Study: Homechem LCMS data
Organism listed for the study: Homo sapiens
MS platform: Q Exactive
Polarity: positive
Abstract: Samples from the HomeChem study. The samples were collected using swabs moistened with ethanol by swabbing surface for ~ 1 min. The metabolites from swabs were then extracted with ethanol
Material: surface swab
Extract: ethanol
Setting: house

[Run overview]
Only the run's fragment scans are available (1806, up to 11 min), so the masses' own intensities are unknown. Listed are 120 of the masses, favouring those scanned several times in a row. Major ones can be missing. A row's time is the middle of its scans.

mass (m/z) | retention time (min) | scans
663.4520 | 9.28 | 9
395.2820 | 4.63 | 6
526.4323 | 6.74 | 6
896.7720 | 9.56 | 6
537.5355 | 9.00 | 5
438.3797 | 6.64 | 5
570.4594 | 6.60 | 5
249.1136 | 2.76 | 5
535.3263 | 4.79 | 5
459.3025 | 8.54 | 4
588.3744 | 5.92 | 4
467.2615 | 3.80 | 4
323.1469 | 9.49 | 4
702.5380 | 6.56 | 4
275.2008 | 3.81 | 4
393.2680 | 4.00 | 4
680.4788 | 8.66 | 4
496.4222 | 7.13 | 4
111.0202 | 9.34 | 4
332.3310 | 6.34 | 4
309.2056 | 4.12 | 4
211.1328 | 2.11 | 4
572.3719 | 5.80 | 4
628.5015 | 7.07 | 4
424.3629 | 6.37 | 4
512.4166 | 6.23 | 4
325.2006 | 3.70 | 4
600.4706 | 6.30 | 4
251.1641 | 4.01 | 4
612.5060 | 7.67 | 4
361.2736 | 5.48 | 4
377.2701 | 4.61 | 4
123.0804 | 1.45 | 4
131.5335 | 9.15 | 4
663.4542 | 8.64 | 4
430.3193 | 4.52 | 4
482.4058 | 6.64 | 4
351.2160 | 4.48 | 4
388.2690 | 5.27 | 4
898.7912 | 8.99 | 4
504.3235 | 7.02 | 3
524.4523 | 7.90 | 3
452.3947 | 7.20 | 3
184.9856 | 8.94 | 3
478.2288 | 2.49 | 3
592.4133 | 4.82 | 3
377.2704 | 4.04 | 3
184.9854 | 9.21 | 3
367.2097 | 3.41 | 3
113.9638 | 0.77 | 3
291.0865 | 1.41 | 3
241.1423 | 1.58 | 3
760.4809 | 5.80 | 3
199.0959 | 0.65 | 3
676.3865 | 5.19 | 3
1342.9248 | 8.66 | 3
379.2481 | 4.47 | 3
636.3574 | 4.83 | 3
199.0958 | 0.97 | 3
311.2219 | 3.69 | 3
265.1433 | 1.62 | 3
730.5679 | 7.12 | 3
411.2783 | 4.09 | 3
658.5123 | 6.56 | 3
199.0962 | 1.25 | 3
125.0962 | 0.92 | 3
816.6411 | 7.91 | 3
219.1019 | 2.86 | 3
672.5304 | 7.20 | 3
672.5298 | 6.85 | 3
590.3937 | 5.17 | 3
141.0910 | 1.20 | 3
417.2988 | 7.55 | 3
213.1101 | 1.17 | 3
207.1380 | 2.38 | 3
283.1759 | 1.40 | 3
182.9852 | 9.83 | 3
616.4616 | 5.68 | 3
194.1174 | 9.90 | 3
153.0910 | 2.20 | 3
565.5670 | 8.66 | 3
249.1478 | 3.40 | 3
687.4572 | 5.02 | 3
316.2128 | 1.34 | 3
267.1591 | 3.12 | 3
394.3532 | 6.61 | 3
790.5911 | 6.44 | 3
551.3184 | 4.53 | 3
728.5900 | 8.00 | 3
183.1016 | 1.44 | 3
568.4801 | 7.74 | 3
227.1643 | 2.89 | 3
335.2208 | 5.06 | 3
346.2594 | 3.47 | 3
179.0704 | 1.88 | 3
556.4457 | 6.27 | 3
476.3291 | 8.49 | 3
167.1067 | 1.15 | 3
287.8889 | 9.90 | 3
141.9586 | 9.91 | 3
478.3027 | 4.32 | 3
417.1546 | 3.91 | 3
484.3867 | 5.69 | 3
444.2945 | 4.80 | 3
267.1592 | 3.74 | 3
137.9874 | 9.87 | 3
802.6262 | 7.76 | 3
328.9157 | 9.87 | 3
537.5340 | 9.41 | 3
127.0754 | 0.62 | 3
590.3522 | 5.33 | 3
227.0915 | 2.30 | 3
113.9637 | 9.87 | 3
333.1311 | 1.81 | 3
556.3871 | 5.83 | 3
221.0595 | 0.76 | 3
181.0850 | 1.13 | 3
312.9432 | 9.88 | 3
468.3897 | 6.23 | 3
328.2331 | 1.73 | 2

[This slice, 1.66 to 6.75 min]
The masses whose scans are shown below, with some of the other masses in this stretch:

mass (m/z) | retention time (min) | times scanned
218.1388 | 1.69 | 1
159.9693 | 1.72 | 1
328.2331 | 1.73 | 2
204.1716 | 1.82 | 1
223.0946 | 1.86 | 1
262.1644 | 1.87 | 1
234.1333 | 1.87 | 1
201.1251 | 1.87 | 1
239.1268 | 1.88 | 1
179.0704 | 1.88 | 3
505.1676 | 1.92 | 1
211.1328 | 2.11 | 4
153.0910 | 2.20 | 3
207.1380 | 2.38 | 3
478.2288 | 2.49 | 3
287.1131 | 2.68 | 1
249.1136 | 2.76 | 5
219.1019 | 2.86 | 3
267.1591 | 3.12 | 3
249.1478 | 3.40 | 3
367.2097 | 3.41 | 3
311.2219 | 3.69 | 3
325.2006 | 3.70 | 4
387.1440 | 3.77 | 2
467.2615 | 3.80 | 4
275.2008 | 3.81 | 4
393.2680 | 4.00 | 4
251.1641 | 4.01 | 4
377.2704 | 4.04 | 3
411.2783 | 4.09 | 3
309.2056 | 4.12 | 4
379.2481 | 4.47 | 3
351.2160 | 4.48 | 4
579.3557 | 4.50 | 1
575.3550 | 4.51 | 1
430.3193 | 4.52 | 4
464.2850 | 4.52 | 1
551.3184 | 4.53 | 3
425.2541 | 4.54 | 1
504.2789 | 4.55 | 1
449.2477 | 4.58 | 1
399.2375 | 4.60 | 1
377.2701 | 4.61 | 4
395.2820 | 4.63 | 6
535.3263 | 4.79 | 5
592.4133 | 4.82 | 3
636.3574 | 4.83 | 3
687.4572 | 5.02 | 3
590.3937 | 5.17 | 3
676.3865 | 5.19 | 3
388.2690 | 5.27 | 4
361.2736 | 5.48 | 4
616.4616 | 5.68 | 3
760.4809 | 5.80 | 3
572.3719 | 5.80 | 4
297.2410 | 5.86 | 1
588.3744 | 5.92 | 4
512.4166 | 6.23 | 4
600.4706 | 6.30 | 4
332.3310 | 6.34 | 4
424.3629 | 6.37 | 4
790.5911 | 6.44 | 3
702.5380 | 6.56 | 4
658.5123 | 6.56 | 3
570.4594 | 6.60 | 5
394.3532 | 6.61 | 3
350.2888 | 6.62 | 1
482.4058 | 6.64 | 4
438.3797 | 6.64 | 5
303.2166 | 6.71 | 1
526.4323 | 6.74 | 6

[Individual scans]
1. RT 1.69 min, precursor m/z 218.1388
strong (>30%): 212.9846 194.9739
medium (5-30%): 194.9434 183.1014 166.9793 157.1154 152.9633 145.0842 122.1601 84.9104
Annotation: Losses from the precursor: H2O + NH3 to 183.1014. Best ion formula, uncertain: C10H20NO4+. A better scan would help confirm this. Some main peaks are unassigned, so the spectrum may be mixed.

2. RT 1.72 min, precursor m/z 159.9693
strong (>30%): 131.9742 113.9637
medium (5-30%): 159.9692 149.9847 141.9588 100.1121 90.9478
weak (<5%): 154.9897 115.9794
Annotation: Likely inorganic or metal-containing ion. Confidence 0.80.

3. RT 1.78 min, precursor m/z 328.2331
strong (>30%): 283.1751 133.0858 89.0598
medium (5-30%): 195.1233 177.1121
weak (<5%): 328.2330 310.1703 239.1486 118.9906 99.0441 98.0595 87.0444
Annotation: Losses from the precursor: C2H7N to 283.1751. Tentatively CCOCCOCCOCCOCCOCCOCCO (C14H30O7, [M+NH4]+). Confidence 0.63. Likely class: Organooxygen compounds.
Structure candidates for C14H30O7 [M+NH4]+, most likely first:
CCOCCOCCOCCOCCOCCOCCO 63%
other 37%

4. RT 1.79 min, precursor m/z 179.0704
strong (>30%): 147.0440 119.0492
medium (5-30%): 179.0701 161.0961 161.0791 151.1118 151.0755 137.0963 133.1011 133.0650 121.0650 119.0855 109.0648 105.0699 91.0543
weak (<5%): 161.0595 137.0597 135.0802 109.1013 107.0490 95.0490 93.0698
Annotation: Losses from the precursor: CO to 151.0755, CH4O to 147.0440, C2H4O2 to 119.0492, C2H2O3 to 105.0699. Tentatively Methyl 4-hydroxycinnamate, COC(=O)C=Cc1ccc(O)cc1 or a related isomer (C10H10O3, [M+H]+). Confidence 0.54.
Structure candidates for C10H10O3 [M+H]+, most likely first:
Methyl 4-hydroxycinnamate, COC(=O)C=Cc1ccc(O)cc1 34%
Coniferyl aldehyde, COc1cc(C=CC=O)ccc1O 7%
other 59%

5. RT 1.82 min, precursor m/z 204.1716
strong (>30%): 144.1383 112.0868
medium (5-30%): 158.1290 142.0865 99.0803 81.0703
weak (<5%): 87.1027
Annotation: Losses from the precursor: C2H6O to 158.1290. Best ion formula, uncertain: C9H22N3O2+. A better scan would help confirm this. Confidence 0.70.
Structure candidates for C9H21N3O2 [M+H]+, most likely first:
2-(4,4-diethoxybutyl)guanidine, CCOC(CCCN=C(N)N)OCC 26%
other 74%

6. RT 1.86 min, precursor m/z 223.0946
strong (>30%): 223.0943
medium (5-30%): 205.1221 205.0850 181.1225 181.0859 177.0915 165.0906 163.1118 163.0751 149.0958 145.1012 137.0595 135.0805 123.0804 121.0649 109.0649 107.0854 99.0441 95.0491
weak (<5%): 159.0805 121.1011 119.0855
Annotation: Losses from the precursor: H2O to 205.0850. Best ion formula, uncertain: C10H16NaO4+. Confidence 0.68.

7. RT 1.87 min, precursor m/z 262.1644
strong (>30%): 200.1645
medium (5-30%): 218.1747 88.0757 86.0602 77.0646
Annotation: Losses from the precursor: CO2 to 218.1747. Best ion formula, uncertain: C12H24NO5+. A better scan would help confirm this. Confidence 0.75.

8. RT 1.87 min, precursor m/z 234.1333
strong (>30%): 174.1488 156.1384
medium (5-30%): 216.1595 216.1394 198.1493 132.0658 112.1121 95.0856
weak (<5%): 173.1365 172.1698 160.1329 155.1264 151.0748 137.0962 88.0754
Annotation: Best ion formula, uncertain: C10H20NO5+. Another ion of the same compound would help confirm this. Confidence 0.79.

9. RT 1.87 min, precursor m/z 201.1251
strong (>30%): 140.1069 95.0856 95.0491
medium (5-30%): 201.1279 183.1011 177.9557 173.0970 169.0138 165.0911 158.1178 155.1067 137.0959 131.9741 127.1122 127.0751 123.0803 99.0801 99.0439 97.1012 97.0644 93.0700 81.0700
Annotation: Low-mass fragments fit 158.1178 C8H16NO2+, 140.1069 C8H14NO+, 123.0803 C8H11O+, 95.0856 C7H11+, 95.0491 C6H7O+. No confident formula. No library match.

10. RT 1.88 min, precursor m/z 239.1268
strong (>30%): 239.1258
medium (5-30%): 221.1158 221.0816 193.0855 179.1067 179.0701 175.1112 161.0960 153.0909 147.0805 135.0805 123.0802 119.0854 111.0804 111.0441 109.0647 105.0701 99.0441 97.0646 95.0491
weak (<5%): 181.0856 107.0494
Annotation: Losses from the precursor: H2O to 221.1158, C2H6O to 193.0855, C2H4O2 to 179.1067, CH2O2 + H2O to 175.1112. Low-mass fragments fit 135.0805 C9H11O+, 123.0802 C8H11O+, 111.0804 C7H11O+, 99.0441 C5H7O2+, 95.0491 C6H7O+. No confident formula. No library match.

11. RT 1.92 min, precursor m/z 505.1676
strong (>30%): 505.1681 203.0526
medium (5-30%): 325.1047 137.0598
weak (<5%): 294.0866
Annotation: Losses from the precursor: C6H12O6 to 325.1047. Tentatively Hovetrichoside A, COc1cc(C(CO)C(OC2OC(CO)C(O)C(O)C2O)c2ccc(O)c(OC)c2)ccc1O or a related isomer (C23H30O11, [M+Na]+). Confidence 0.61. Likely class: Stilbenes.

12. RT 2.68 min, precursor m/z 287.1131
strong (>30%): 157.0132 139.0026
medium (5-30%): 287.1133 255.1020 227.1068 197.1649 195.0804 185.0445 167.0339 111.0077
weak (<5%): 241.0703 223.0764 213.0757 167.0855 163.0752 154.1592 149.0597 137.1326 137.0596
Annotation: Fragments: 167.0339 C8H7O4+, 157.0132 C6H5O5+, 111.0077 C5H3O3+. Composition C13H19O7+; not identified further. Confidence 0.92. Likely class: Carboxylic acids and derivatives.

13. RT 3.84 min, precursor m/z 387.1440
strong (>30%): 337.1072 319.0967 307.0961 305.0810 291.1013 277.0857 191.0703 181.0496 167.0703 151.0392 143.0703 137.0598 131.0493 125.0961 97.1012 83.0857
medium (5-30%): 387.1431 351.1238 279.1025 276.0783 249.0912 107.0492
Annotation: Assigned product ions: 337.1072 C20H17O5+, 305.0810 C19H13O4+, 191.0703 C11H11O3+, 167.0703 C9H11O3+, 143.0703 C7H11O3+, 137.0598 C8H9O2+. Composition C21H23O7+; not identified further. Confidence 1.00.

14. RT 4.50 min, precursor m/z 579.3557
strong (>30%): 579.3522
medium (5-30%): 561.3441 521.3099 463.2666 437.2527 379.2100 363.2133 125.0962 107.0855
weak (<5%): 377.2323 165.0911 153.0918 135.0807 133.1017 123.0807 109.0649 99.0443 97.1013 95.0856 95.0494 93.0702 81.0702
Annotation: Losses from the precursor: H2O to 561.3441. Best ion formula, uncertain: C32H51O9+. A better scan would help confirm this. Confidence 0.66.

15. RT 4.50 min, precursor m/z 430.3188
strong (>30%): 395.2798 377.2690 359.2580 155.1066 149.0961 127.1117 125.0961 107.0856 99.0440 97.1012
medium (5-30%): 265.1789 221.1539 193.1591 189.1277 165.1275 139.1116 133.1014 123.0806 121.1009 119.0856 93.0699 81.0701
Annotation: Likely formula C23H40O6 ([M+NH4]+, ion C23H44NO6+). Confidence 0.90.

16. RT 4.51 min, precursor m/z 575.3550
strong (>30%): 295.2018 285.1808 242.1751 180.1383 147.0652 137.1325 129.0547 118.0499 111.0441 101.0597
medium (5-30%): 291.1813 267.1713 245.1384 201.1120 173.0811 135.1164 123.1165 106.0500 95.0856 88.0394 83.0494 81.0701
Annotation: Assigned ions: 180.1383 C11H18NO+, 147.0652 C6H11O4+, 129.0547 C6H9O3+. Likely formula C28H50N2O10 ([M+H]+, ion C28H51N2O10+). Confidence 0.81.

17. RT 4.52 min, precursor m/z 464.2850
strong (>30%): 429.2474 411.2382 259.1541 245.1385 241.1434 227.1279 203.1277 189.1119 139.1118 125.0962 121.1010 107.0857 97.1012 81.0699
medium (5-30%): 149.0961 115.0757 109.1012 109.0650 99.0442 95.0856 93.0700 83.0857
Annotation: Losses from the precursor: H2O + NH3 to 429.2474. Best ion formula, uncertain: C22H42NO9+.

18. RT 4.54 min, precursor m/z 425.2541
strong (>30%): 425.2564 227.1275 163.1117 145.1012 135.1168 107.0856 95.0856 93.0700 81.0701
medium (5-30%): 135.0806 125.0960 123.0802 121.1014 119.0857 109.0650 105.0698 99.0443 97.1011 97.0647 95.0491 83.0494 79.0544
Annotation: Low-mass fragments fit 163.1117 C11H15O+, 135.1168 C10H15+, 107.0856 C8H11+, 95.0856 C7H11+, 81.0701 C6H9+. Candidate ion formulas, none certain: C23H37O7+ 0.76. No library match.

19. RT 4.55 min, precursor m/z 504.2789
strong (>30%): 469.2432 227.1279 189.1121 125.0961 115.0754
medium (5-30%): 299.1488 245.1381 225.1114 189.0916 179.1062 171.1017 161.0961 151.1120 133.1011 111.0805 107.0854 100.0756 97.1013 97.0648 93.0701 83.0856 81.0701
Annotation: Losses from the precursor: H2O + NH3 to 469.2432. Likely formula C24H38O10 ([M+NH4]+, ion C24H42NO10+). A better scan would help confirm this. Confidence 0.83.

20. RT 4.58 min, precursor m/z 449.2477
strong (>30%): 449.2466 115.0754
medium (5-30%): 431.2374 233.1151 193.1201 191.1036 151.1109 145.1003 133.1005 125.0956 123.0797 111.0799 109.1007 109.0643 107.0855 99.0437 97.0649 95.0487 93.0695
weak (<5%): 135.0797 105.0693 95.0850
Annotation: Low-mass fragments fit 115.0754 C6H11O2+, 109.1007 C8H13+, 107.0855 C8H11+, 97.0649 C6H9O+, 93.0695 C7H9+. No confident formula. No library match.

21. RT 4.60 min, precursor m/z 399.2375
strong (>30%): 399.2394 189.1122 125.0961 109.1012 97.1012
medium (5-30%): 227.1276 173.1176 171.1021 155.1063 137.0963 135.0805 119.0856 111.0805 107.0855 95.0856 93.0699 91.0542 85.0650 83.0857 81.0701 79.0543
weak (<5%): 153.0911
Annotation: Assigned product ions: 125.0961 C8H13O+, 109.1012 C8H13+. Likely formula C21H34O7 ([M+H]+, ion C21H35O7+). Confidence 0.73.

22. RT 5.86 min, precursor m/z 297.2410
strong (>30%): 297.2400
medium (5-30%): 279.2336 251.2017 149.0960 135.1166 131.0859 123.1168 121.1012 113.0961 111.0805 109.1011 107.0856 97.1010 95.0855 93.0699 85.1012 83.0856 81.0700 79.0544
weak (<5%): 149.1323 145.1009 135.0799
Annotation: Level 3: C18H32O3 | [M+H]+ | FA 18:2;O or isomer. Compound class: fatty acid.

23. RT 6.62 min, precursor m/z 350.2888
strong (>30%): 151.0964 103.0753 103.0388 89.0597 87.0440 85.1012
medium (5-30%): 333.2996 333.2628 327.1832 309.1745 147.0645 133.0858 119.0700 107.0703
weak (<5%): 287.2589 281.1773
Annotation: Likely formula C18H36O5 ([M+NH4]+, ion C18H40NO5+). Confidence 0.97.

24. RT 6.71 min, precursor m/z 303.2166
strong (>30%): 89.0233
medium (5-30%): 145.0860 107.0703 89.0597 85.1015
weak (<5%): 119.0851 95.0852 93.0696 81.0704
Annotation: Likely formula C16H30O5 ([M+H]+, ion C16H31O5+). Confidence 0.98.

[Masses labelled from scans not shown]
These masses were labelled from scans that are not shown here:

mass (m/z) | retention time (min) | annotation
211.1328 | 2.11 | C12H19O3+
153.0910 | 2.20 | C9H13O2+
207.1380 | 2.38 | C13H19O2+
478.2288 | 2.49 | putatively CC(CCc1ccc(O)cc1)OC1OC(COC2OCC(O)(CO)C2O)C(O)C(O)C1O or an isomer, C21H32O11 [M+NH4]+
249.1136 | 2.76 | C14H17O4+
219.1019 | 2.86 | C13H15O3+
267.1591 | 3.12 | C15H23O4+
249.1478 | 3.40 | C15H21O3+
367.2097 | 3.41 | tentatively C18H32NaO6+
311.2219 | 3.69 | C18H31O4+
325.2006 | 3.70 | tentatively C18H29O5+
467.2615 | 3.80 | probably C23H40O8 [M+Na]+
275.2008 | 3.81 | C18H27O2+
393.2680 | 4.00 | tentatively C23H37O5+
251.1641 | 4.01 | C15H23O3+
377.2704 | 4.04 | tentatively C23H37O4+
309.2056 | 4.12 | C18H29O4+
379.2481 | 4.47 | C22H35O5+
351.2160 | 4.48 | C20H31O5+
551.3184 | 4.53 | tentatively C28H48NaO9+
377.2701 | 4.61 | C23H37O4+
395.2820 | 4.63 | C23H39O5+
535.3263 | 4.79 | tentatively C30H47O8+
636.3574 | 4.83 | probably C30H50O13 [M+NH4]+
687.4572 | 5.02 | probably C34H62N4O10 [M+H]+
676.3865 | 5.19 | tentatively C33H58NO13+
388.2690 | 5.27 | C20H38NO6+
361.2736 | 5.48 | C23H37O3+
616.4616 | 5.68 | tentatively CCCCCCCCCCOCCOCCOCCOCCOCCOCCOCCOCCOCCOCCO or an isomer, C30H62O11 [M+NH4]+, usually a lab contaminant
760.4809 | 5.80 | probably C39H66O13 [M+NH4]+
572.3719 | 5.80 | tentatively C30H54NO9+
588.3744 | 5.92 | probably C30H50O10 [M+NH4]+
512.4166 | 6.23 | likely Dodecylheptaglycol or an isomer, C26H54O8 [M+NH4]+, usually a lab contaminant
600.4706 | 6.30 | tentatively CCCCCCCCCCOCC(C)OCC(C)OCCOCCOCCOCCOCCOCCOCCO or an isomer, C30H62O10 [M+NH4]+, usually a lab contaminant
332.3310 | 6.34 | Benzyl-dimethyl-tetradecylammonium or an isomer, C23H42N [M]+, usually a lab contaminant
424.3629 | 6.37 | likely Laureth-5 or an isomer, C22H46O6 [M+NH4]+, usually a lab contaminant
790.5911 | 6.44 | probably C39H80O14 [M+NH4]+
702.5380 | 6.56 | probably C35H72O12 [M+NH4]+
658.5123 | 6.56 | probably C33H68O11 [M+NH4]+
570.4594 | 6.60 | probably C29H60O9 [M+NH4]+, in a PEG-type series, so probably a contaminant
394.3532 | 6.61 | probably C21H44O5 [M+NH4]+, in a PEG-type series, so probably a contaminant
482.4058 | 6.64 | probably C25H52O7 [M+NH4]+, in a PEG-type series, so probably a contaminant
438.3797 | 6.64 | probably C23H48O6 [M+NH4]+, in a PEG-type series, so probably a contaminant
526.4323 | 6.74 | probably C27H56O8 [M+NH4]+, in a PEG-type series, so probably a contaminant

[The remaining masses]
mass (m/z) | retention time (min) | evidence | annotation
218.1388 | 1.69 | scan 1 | tentatively C10H20NO4+ (the spectrum may be mixed)
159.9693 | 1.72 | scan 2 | probably an inorganic or metal-containing ion
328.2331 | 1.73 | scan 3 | tentatively CCOCCOCCOCCOCCOCCOCCO, C14H30O7 [M+NH4]+, usually a lab contaminant
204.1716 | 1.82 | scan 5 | tentatively C9H22N3O2+
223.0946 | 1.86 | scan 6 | tentatively C10H16NaO4+
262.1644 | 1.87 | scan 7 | tentatively C12H24NO5+
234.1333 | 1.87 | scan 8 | tentatively C10H20NO5+
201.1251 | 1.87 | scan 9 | no label
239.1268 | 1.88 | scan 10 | no label
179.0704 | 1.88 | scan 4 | tentatively Methyl 4-hydroxycinnamate or an isomer, C10H10O3 [M+H]+
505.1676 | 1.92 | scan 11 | tentatively Hovetrichoside A or an isomer, C23H30O11 [M+Na]+
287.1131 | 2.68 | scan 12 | C13H19O7+
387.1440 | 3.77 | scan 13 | C21H23O7+
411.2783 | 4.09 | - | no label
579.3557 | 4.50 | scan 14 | tentatively C32H51O9+
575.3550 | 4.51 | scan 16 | probably C28H50N2O10 [M+H]+
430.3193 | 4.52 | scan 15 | probably C23H40O6 [M+NH4]+
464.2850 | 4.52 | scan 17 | tentatively C22H42NO9+
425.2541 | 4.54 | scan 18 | no label
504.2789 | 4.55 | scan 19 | probably C24H38O10 [M+NH4]+
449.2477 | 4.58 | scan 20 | no label
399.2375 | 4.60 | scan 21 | probably C21H34O7 [M+H]+
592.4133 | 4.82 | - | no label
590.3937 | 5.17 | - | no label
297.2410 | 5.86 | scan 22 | tentatively FA 18:2;O or an isomer, C18H32O3 [M+H]+
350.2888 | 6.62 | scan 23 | probably C18H36O5 [M+NH4]+
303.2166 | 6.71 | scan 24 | probably C16H30O5 [M+H]+